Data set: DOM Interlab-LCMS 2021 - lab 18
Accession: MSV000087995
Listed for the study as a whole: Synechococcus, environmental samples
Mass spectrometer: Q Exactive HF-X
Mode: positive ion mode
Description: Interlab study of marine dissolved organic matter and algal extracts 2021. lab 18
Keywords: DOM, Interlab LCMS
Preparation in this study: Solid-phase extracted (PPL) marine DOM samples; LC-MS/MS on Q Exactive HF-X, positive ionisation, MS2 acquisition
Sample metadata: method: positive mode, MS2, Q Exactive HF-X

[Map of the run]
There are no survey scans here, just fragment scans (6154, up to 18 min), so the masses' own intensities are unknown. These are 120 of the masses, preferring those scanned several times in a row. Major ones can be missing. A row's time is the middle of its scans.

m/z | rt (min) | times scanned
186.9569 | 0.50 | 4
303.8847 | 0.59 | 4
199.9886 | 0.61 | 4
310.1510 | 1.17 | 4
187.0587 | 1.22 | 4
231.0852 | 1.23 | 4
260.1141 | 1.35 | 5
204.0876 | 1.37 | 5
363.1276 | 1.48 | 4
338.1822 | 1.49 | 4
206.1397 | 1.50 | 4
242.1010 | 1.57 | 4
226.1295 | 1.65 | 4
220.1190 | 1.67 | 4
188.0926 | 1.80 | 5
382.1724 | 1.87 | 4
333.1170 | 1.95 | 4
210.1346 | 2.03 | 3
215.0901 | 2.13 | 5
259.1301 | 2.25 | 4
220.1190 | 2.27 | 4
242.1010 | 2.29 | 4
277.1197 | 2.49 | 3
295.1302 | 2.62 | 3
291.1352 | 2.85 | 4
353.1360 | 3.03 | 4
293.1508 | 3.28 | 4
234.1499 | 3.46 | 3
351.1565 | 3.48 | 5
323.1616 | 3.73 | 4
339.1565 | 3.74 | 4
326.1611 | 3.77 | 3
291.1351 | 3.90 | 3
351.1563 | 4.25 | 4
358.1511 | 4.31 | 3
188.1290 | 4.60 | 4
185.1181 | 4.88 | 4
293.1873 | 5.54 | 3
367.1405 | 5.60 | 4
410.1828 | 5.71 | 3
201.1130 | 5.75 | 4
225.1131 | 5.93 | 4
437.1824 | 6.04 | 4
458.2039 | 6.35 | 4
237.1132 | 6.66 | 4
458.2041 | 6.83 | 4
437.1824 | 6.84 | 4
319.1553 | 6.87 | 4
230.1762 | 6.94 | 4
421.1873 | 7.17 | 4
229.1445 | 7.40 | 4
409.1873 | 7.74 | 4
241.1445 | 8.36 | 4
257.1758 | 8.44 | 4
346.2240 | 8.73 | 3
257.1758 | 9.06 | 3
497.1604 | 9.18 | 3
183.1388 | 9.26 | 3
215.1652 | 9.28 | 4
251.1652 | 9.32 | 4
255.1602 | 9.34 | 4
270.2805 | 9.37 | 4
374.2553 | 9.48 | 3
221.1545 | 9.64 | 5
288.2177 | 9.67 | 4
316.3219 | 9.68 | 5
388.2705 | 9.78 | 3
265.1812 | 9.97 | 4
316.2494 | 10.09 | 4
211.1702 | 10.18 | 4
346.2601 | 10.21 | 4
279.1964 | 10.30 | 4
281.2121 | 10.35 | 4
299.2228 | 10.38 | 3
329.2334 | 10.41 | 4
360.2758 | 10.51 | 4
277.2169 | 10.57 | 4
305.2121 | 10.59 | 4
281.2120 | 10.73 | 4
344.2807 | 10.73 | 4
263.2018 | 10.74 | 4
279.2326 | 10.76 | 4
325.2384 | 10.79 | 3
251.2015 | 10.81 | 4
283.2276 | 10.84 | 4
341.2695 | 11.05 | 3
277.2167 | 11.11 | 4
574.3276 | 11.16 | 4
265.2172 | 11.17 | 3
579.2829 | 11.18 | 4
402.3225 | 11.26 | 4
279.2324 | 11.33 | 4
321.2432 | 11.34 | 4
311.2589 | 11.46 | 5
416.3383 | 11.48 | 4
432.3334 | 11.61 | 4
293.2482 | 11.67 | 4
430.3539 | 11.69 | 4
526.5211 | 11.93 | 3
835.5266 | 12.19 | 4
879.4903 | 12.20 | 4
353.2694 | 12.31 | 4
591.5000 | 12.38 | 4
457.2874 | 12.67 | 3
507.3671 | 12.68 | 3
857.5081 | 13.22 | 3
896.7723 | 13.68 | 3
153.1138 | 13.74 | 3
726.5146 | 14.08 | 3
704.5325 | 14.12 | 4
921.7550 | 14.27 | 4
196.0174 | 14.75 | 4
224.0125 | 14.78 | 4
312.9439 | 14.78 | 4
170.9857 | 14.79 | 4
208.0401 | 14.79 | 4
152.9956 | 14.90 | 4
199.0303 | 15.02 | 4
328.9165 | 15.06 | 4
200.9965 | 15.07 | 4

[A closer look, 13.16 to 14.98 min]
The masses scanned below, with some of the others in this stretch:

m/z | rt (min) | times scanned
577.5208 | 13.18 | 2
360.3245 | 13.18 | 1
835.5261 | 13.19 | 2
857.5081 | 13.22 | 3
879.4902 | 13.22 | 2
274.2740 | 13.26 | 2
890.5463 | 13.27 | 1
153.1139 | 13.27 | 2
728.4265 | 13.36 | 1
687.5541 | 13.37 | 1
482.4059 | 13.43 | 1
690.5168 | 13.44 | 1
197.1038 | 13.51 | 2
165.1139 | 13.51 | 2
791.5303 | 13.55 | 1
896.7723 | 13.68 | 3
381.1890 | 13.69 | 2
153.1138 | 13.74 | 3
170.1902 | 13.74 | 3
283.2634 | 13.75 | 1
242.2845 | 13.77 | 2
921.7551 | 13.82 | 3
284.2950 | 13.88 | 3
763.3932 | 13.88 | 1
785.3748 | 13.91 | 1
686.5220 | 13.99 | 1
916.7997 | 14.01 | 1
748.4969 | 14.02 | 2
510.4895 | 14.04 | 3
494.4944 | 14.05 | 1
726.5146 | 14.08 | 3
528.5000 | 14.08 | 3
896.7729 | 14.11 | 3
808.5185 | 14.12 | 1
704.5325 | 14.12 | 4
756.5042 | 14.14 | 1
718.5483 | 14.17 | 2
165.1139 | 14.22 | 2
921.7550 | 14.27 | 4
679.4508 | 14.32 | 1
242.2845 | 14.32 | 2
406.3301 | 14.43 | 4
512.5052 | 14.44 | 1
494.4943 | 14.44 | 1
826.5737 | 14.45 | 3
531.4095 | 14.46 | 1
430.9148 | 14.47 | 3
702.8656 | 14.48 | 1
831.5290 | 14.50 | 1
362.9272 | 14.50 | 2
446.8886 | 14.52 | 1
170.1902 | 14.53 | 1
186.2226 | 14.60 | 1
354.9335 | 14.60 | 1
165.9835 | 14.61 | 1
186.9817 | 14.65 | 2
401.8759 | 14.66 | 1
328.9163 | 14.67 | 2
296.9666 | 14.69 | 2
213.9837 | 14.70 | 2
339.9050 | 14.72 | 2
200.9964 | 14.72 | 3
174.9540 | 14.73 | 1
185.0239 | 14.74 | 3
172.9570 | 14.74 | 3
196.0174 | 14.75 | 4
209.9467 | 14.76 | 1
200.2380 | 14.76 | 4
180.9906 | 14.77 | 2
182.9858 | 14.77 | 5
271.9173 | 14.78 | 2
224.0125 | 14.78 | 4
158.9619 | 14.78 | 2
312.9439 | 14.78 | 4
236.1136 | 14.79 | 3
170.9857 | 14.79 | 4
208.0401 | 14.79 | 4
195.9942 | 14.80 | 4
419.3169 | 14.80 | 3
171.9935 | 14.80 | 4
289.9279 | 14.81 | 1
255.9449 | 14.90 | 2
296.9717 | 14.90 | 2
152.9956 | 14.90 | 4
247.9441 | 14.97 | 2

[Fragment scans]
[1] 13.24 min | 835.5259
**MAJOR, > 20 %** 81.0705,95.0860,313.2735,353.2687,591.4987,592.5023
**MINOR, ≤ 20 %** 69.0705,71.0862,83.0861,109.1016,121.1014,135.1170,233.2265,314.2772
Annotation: Small ions: 135.1170 C10H15+, 109.1016 C8H13+, 95.0860 C7H11+, 83.0861 C6H11+, 81.0705 C6H9+, 71.0862 C5H11+, 69.0705 C5H9+.

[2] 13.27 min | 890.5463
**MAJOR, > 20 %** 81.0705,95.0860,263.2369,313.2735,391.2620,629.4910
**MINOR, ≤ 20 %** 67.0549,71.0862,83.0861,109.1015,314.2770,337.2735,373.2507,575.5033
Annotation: Small ions: 109.1015 C8H13+, 95.0860 C7H11+, 83.0861 C6H11+, 81.0705 C6H9+, 71.0862 C5H11+, 67.0549 C5H7+.

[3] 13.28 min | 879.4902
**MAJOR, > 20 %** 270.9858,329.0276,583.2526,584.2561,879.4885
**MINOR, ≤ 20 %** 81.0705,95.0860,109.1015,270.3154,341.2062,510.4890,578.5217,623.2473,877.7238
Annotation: Small ions: 109.1015 C8H13+, 95.0860 C7H11+, 81.0705 C6H9+.

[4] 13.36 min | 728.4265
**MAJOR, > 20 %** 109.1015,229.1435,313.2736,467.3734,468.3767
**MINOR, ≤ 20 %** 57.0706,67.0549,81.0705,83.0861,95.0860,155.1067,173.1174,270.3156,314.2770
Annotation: A weak lead: SQDG 25:1;O, C34H62O13S, [M+NH4]+. Confidence 0.81.
Annotated peaks: 313.2736 C19H37O3+; 270.3156 C18H40N+; 229.1435 C12H21O4+; 173.1174 C9H17O3+; 155.1067 C9H15O2+; 109.1015 C8H13+; 95.0860 C7H11+; 83.0861 C6H11+; 81.0705 C6H9+; 67.0549 C5H7+; 57.0706 C4H9+

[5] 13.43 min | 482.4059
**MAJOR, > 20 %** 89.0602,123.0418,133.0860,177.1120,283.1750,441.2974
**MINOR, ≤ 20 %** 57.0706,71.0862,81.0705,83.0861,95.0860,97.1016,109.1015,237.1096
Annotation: Likely formula C25H52O7 ([M+NH4]+, ion C25H56NO7+). Confidence 0.80.
Ranked candidates for C25H52O7 [M+NH4]+: CCCCCCCCCCCCCOCCOCCOCCOCCOCCOCCO, p=0.13; CCCCCCCCCCCC(C)OCCOCCOCCOCCOCCOCCO (in silico), p=0.07; other, p=0.80
Annotated peaks: 283.1750 C12H27O7+ (loss of C13H29N); 109.1015 C8H13+; 97.1016 C7H13+; 95.0860 C7H11+; 83.0861 C6H11+; 81.0705 C6H9+; 71.0862 C5H11+; 57.0706 C4H9+

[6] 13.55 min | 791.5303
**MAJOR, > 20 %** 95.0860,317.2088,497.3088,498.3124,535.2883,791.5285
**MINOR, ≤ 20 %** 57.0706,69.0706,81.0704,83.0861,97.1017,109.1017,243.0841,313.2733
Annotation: Tentative composition C43H76NaO11+. Confidence 0.68.
Annotated peaks: 791.5285 precursor; 535.2883 C27H44NaO9+; 497.3088 C25H46NaO8+; 317.2088 C18H30NaO3+; 313.2733 C19H37O3+; 243.0841 C9H16NaO6+; 109.1017 C8H13+; 97.1017 C7H13+; 95.0860 C7H11+; 83.0861 C6H11+; 81.0704 C6H9+; 69.0706 C5H9+; 57.0706 C4H9+

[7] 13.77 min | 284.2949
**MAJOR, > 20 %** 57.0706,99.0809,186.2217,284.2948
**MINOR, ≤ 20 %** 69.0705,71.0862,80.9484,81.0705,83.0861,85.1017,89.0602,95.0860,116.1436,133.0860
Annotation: Likely formula C18H37NO ([M+H]+, ion C18H38NO+). Confidence 0.88.
Annotated peaks: 284.2948 precursor; 186.2217 C12H28N+ (loss of C6H10O); 116.1436 C7H18N+ (loss of C11H20O); 99.0809 C6H11O+ (loss of C12H27N); 95.0860 C7H11+; 85.1017 C6H13+ (loss of C12H25NO); 83.0861 C6H11+; 81.0705 C6H9+; 71.0862 C5H11+; 69.0705 C5H9+; 57.0706 C4H9+

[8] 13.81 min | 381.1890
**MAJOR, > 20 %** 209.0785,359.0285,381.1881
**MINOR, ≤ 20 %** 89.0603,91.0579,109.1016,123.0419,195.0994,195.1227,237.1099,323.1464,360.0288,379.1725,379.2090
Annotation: Tentative composition C18H30NaO7+. The call may need more than this one scan. Confidence 0.55.
Annotated peaks: 381.1881 precursor; 323.1464 C15H24NaO6+ (loss of C3H6O); 237.1099 C11H18NaO4+ (loss of C7H12O3); 209.0785 C9H14NaO4+ (loss of C9H16O3); 195.1227 C8H19O5+ (loss of C10H11NaO2); 195.0994 C9H16NaO3+ (loss of C9H14O4); 123.0419 C5H8NaO2+; 109.1016 C8H13+; 89.0603 C4H9O2+

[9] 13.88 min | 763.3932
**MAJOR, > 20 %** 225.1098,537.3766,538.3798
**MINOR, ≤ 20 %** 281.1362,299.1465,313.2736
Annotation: Tentative composition C35H64NaO14S+. Confidence 0.61.
Annotated peaks: 313.2736 C19H37O3+; 225.1098 C10H18NaO4+

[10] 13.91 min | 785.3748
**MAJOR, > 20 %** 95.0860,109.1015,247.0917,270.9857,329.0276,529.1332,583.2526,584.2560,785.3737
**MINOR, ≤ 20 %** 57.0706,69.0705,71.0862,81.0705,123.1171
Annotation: Small ions: 123.1171 C9H15+, 109.1015 C8H13+, 95.0860 C7H11+, 81.0705 C6H9+, 71.0862 C5H11+, 69.0705 C5H9+, 57.0706 C4H9+.

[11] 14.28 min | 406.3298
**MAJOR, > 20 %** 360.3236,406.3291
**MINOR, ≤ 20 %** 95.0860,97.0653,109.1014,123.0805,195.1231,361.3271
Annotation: Tentative composition C23H45NNaO3+. This ion alone may not settle the call. Confidence 0.90.
Annotated peaks: 406.3291 precursor; 360.3236 C22H43NNaO+ (loss of CH2O2); 97.0653 C6H9O+

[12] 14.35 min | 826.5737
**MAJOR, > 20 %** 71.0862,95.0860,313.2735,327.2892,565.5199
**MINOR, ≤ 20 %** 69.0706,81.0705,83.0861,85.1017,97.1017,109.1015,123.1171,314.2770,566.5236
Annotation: The fragments point to sulfoquinovosyldiacylglycerol: SQDG 16:0_17:0, C42H80O12S, [M+NH4]+.
Annotated peaks: 565.5199 C36H69O4+; 327.2892 C20H39O3+; 313.2735 C19H37O3+; 123.1171 C9H15+; 109.1015 C8H13+; 97.1017 C7H13+; 95.0860 C7H11+; 85.1017 C6H13+; 83.0861 C6H11+; 81.0705 C6H9+; 71.0862 C5H11+; 69.0706 C5H9+

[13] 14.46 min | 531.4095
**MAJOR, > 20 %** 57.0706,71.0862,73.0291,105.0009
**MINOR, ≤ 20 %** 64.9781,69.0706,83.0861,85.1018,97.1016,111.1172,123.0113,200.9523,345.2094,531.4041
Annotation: [M+H]+ of C30H58O5S; probably CCCCCCCCCCCCOC(=O)CCSCCC(=O)OCCCCCCC(O)CCCCC or a near isomer. Confidence 0.84. Class: Carboxylic acids and derivatives.
Annotated peaks: 531.4041 precursor; 345.2094 C18H33O4S+ (loss of C12H26O); 123.0113 C3H7O3S+; 111.1172 C8H15+; 105.0009 C3H5O2S+; 97.1016 C7H13+; 85.1018 C6H13+; 83.0861 C6H11+; 73.0291 C3H5O2+; 71.0862 C5H11+; 69.0706 C5H9+; 57.0706 C4H9+

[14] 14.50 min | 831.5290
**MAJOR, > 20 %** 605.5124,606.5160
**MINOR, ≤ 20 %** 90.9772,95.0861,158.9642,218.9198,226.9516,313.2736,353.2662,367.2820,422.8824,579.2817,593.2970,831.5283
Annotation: Comes out with scan 12, and together they fit one molecule, C42H80O12S, as [M+NH4]+ there and [M+Na]+ here. Likely the lipid SQDG 33:0 (C42H80O12S, [M+Na]+). This ion alone may not settle the call. Confidence 0.87.
Annotated peaks: 831.5283 precursor; 367.2820 C20H40NaO4+; 353.2662 C19H38NaO4+; 313.2736 C19H37O3+; 218.9198 C3NaO8S+; 95.0861 C7H11+

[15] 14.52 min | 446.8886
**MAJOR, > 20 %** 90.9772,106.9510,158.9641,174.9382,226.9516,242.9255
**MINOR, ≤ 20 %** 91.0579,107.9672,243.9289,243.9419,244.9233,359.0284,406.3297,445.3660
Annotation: Likely inorganic or metal-containing ion. Confidence 0.80.

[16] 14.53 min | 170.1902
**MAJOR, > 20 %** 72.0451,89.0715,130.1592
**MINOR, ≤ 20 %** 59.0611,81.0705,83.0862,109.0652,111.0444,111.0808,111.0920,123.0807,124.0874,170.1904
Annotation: Tentative composition C11H24N+. Confidence 0.83.
Annotated peaks: 170.1904 precursor; 130.1592 C8H20N+ (loss of C3H4); 83.0862 C6H11+ (loss of C5H13N); 81.0705 C6H9+

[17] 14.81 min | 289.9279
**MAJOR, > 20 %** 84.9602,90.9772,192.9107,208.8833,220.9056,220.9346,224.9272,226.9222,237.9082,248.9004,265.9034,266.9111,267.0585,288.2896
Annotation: Likely inorganic or metal-containing ion. Confidence 0.65.

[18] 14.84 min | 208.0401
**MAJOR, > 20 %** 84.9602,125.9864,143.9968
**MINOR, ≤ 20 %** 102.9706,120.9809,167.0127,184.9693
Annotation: Likely calcium adduct ion: CaC7H10N3O2+. Confidence 0.80.

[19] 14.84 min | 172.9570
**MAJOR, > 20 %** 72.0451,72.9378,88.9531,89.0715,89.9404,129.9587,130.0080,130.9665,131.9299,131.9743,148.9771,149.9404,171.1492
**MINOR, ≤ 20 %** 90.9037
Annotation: Likely inorganic or metal-containing ion. A better scan would help confirm this. Confidence 0.78.

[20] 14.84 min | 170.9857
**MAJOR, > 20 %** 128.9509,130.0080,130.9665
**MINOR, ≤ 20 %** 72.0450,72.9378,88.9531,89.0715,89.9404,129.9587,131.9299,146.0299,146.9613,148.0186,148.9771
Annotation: Likely inorganic or metal-containing ion. Confidence 0.80.

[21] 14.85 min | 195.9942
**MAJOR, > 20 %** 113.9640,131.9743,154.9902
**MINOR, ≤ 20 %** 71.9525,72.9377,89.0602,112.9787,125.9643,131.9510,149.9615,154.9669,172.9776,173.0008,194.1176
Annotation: Likely inorganic or metal-containing ion. A better scan would help confirm this. Confidence 0.78.

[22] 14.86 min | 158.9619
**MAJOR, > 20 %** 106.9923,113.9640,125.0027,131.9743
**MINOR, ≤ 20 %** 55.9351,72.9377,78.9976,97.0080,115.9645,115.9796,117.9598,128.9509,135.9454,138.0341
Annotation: Likely salt cluster ion. A better scan would help confirm this. Confidence 0.78.

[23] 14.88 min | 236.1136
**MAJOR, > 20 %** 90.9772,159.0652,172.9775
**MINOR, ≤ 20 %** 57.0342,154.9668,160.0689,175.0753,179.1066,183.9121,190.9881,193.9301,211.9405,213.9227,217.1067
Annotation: [M+NH4]+ of C9H14O6; a weak lead is triacetin, CC(=O)OCC(COC(C)=O)OC(C)=O or something close to it. Confidence 0.66.
Ranked candidates for C9H14O6 [M+NH4]+: triacetin, CC(=O)OCC(COC(C)=O)OC(C)=O, p=0.13; other, p=0.87
Annotated peaks: 159.0652 C7H11O4+ (loss of C2H7NO2); 57.0342 C3H5O+ (loss of C6H13NO5)

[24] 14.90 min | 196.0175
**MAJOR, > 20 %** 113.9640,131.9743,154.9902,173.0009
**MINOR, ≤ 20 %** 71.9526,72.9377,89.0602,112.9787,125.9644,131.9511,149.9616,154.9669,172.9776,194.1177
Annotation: Likely inorganic or metal-containing ion. Confidence 0.80.

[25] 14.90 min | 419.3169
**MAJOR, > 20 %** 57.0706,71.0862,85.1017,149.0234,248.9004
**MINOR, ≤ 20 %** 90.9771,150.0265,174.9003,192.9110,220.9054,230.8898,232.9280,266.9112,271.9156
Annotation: Likely formula C26H42O4 ([M+H]+, ion C26H43O4+). Confidence 0.92. Class: Benzene and substituted derivatives. A better scan would help confirm this.
Annotated peaks: 149.0234 C8H5O3+; 85.1017 C6H13+; 71.0862 C5H11+; 57.0706 C4H9+

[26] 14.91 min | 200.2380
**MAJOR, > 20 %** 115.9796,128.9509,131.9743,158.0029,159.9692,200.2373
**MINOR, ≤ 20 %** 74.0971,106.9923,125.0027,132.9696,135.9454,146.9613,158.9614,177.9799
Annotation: Tentative composition C13H30N+. Much of the strong signal is not assigned to this ion.

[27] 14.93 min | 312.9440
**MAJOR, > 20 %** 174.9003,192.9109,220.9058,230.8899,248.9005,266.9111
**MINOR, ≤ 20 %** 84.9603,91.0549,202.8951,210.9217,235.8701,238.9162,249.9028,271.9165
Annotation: Likely inorganic or metal-containing ion. Confidence 0.80.

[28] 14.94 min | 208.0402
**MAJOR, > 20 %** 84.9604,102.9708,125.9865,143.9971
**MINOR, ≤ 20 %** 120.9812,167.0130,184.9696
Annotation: Likely calcium adduct ion: CaC7H10N3O2+. Confidence 0.80.

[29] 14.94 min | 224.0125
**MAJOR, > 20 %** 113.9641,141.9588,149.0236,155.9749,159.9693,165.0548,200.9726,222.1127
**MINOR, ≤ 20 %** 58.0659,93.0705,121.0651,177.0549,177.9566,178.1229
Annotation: Likely inorganic or metal-containing ion. Confidence 0.80.

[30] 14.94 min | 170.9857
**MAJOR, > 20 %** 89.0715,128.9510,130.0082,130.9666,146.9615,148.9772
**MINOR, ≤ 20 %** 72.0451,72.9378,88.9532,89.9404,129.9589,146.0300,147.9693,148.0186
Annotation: Likely inorganic or metal-containing ion. Confidence 0.80.

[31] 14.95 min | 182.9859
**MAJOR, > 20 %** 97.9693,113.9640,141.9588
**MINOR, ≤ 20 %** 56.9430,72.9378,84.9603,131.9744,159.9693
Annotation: Likely inorganic or metal-containing ion. Confidence 0.80.

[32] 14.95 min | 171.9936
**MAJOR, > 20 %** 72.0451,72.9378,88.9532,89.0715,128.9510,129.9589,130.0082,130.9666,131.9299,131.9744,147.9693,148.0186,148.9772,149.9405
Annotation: Likely iron adduct ion: FeC4H8N2O2+. Confidence 0.95.

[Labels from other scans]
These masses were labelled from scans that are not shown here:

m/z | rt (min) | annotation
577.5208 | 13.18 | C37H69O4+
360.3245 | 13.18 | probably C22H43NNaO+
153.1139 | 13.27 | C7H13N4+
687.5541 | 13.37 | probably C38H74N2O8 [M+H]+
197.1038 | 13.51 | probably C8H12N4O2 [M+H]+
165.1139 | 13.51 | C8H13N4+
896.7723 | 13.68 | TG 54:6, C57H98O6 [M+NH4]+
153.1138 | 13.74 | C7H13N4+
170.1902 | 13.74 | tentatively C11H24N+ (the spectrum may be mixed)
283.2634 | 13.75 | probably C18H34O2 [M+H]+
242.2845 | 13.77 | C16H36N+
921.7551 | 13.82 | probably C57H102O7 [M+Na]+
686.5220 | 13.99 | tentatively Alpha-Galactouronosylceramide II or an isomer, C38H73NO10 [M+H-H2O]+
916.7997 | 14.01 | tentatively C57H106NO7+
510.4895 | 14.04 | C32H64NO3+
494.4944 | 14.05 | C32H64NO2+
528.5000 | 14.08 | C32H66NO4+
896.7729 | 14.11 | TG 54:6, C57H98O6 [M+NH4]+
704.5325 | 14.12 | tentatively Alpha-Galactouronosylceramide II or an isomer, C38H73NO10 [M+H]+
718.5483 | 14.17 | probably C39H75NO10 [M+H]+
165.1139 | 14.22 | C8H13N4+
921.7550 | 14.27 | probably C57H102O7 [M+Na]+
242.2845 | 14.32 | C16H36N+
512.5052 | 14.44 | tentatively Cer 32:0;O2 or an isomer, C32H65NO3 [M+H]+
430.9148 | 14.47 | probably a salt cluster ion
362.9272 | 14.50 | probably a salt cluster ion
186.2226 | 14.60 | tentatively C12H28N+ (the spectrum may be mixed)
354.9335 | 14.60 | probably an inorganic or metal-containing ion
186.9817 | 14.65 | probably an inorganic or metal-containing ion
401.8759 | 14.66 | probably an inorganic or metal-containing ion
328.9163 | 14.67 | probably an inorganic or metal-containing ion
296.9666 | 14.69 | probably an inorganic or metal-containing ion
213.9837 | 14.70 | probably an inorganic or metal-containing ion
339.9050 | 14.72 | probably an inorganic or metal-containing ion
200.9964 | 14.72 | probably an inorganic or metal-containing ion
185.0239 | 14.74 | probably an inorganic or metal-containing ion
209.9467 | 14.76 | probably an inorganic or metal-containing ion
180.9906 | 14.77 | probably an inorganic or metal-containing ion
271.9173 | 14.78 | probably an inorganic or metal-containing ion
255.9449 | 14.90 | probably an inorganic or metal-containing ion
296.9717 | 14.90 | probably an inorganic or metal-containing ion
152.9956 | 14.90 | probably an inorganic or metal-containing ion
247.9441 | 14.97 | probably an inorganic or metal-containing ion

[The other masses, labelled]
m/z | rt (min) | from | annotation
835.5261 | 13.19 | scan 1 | unlabelled
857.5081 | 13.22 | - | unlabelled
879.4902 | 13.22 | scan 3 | unlabelled
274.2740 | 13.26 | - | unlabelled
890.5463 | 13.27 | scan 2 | unlabelled
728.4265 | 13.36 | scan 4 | tentatively SQDG 25:1;O, C34H62O13S [M+NH4]+
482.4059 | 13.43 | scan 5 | probably C25H52O7 [M+NH4]+
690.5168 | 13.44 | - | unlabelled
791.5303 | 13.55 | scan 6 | tentatively C43H76NaO11+
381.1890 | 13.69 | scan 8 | tentatively C18H30NaO7+
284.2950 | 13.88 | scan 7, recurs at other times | probably C18H37NO [M+H]+ (perhaps background, or a peak's tail)
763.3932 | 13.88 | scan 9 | tentatively C35H64NaO14S+
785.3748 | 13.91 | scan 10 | unlabelled
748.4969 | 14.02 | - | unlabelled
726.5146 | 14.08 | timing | probably [M+Na]+ of the molecule that gives 704.5325 (tentatively Alpha-Galactouronosylceramide II or an isomer)
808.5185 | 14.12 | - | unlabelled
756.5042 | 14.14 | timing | probably [M+K]+ of the molecule that gives 718.5483 (C39H75NO10)
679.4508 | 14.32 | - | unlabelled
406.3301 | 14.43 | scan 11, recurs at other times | tentatively C23H45NNaO3+ (perhaps background, or a peak's tail)
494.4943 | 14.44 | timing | probably [M+H-H2O]+ of the molecule that gives 512.5052 (tentatively Cer 32:0;O2 or an isomer)
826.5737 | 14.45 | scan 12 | SQDG 16:0_17:0, C42H80O12S [M+NH4]+
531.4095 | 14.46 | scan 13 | likely CCCCCCCCCCCCOC(=O)CCSCCC(=O)OCCCCCCC(O)CCCCC or an isomer, C30H58O5S [M+H]+, usually a lab contaminant
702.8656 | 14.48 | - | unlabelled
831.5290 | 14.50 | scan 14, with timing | probably [M+Na]+ of the molecule that gives 826.5737 (SQDG 16:0_17:0)
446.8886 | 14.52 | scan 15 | probably an inorganic or metal-containing ion
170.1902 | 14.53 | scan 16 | tentatively C11H24N+
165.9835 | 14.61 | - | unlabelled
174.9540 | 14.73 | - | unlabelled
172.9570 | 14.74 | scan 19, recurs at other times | probably an inorganic or metal-containing ion (perhaps background, or a peak's tail)
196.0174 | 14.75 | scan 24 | probably an inorganic or metal-containing ion
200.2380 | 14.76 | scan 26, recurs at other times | tentatively C13H30N+ (the spectrum may be mixed) (perhaps background, or a peak's tail)
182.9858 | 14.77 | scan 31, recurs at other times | probably an inorganic or metal-containing ion (perhaps background, or a peak's tail)
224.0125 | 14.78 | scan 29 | probably an inorganic or metal-containing ion
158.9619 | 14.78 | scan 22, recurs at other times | probably a salt cluster ion (perhaps background, or a peak's tail)
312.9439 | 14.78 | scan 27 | probably an inorganic or metal-containing ion
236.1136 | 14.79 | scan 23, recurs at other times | tentatively triacetin or an isomer, C9H14O6 [M+NH4]+ (perhaps background, or a peak's tail)
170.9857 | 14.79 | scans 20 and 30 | probably an inorganic or metal-containing ion
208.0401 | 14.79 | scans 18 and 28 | probably a calcium adduct ion
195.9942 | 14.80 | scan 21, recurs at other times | probably an inorganic or metal-containing ion (perhaps background, or a peak's tail)
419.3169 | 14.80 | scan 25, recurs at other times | probably C26H42O4 [M+H]+ (perhaps background, or a peak's tail)
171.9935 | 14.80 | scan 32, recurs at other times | probably an iron adduct ion (perhaps background, or a peak's tail)
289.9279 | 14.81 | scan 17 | probably an inorganic or metal-containing ion

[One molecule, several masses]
- At 14.12 min, 2 masses probably come from one molecule, tentatively Alpha-Galactouronosylceramide II or an isomer (C38H73NO10): 704.5325 [M+H]+ and 726.5146 [M+Na]+.
- At 14.17 min, 2 masses probably come from one molecule, C39H75NO10: 718.5483 [M+H]+ and 756.5042 [M+K]+.
- At 14.44 min, 2 masses probably come from one molecule, tentatively Cer 32:0;O2 or an isomer (C32H65NO3): 512.5052 [M+H]+ and 494.4943 [M+H-H2O]+.
- At 14.45 min, 2 masses probably come from one molecule, SQDG 16:0_17:0 (C42H80O12S): 826.5737 [M+NH4]+ and 831.5290 [M+Na]+.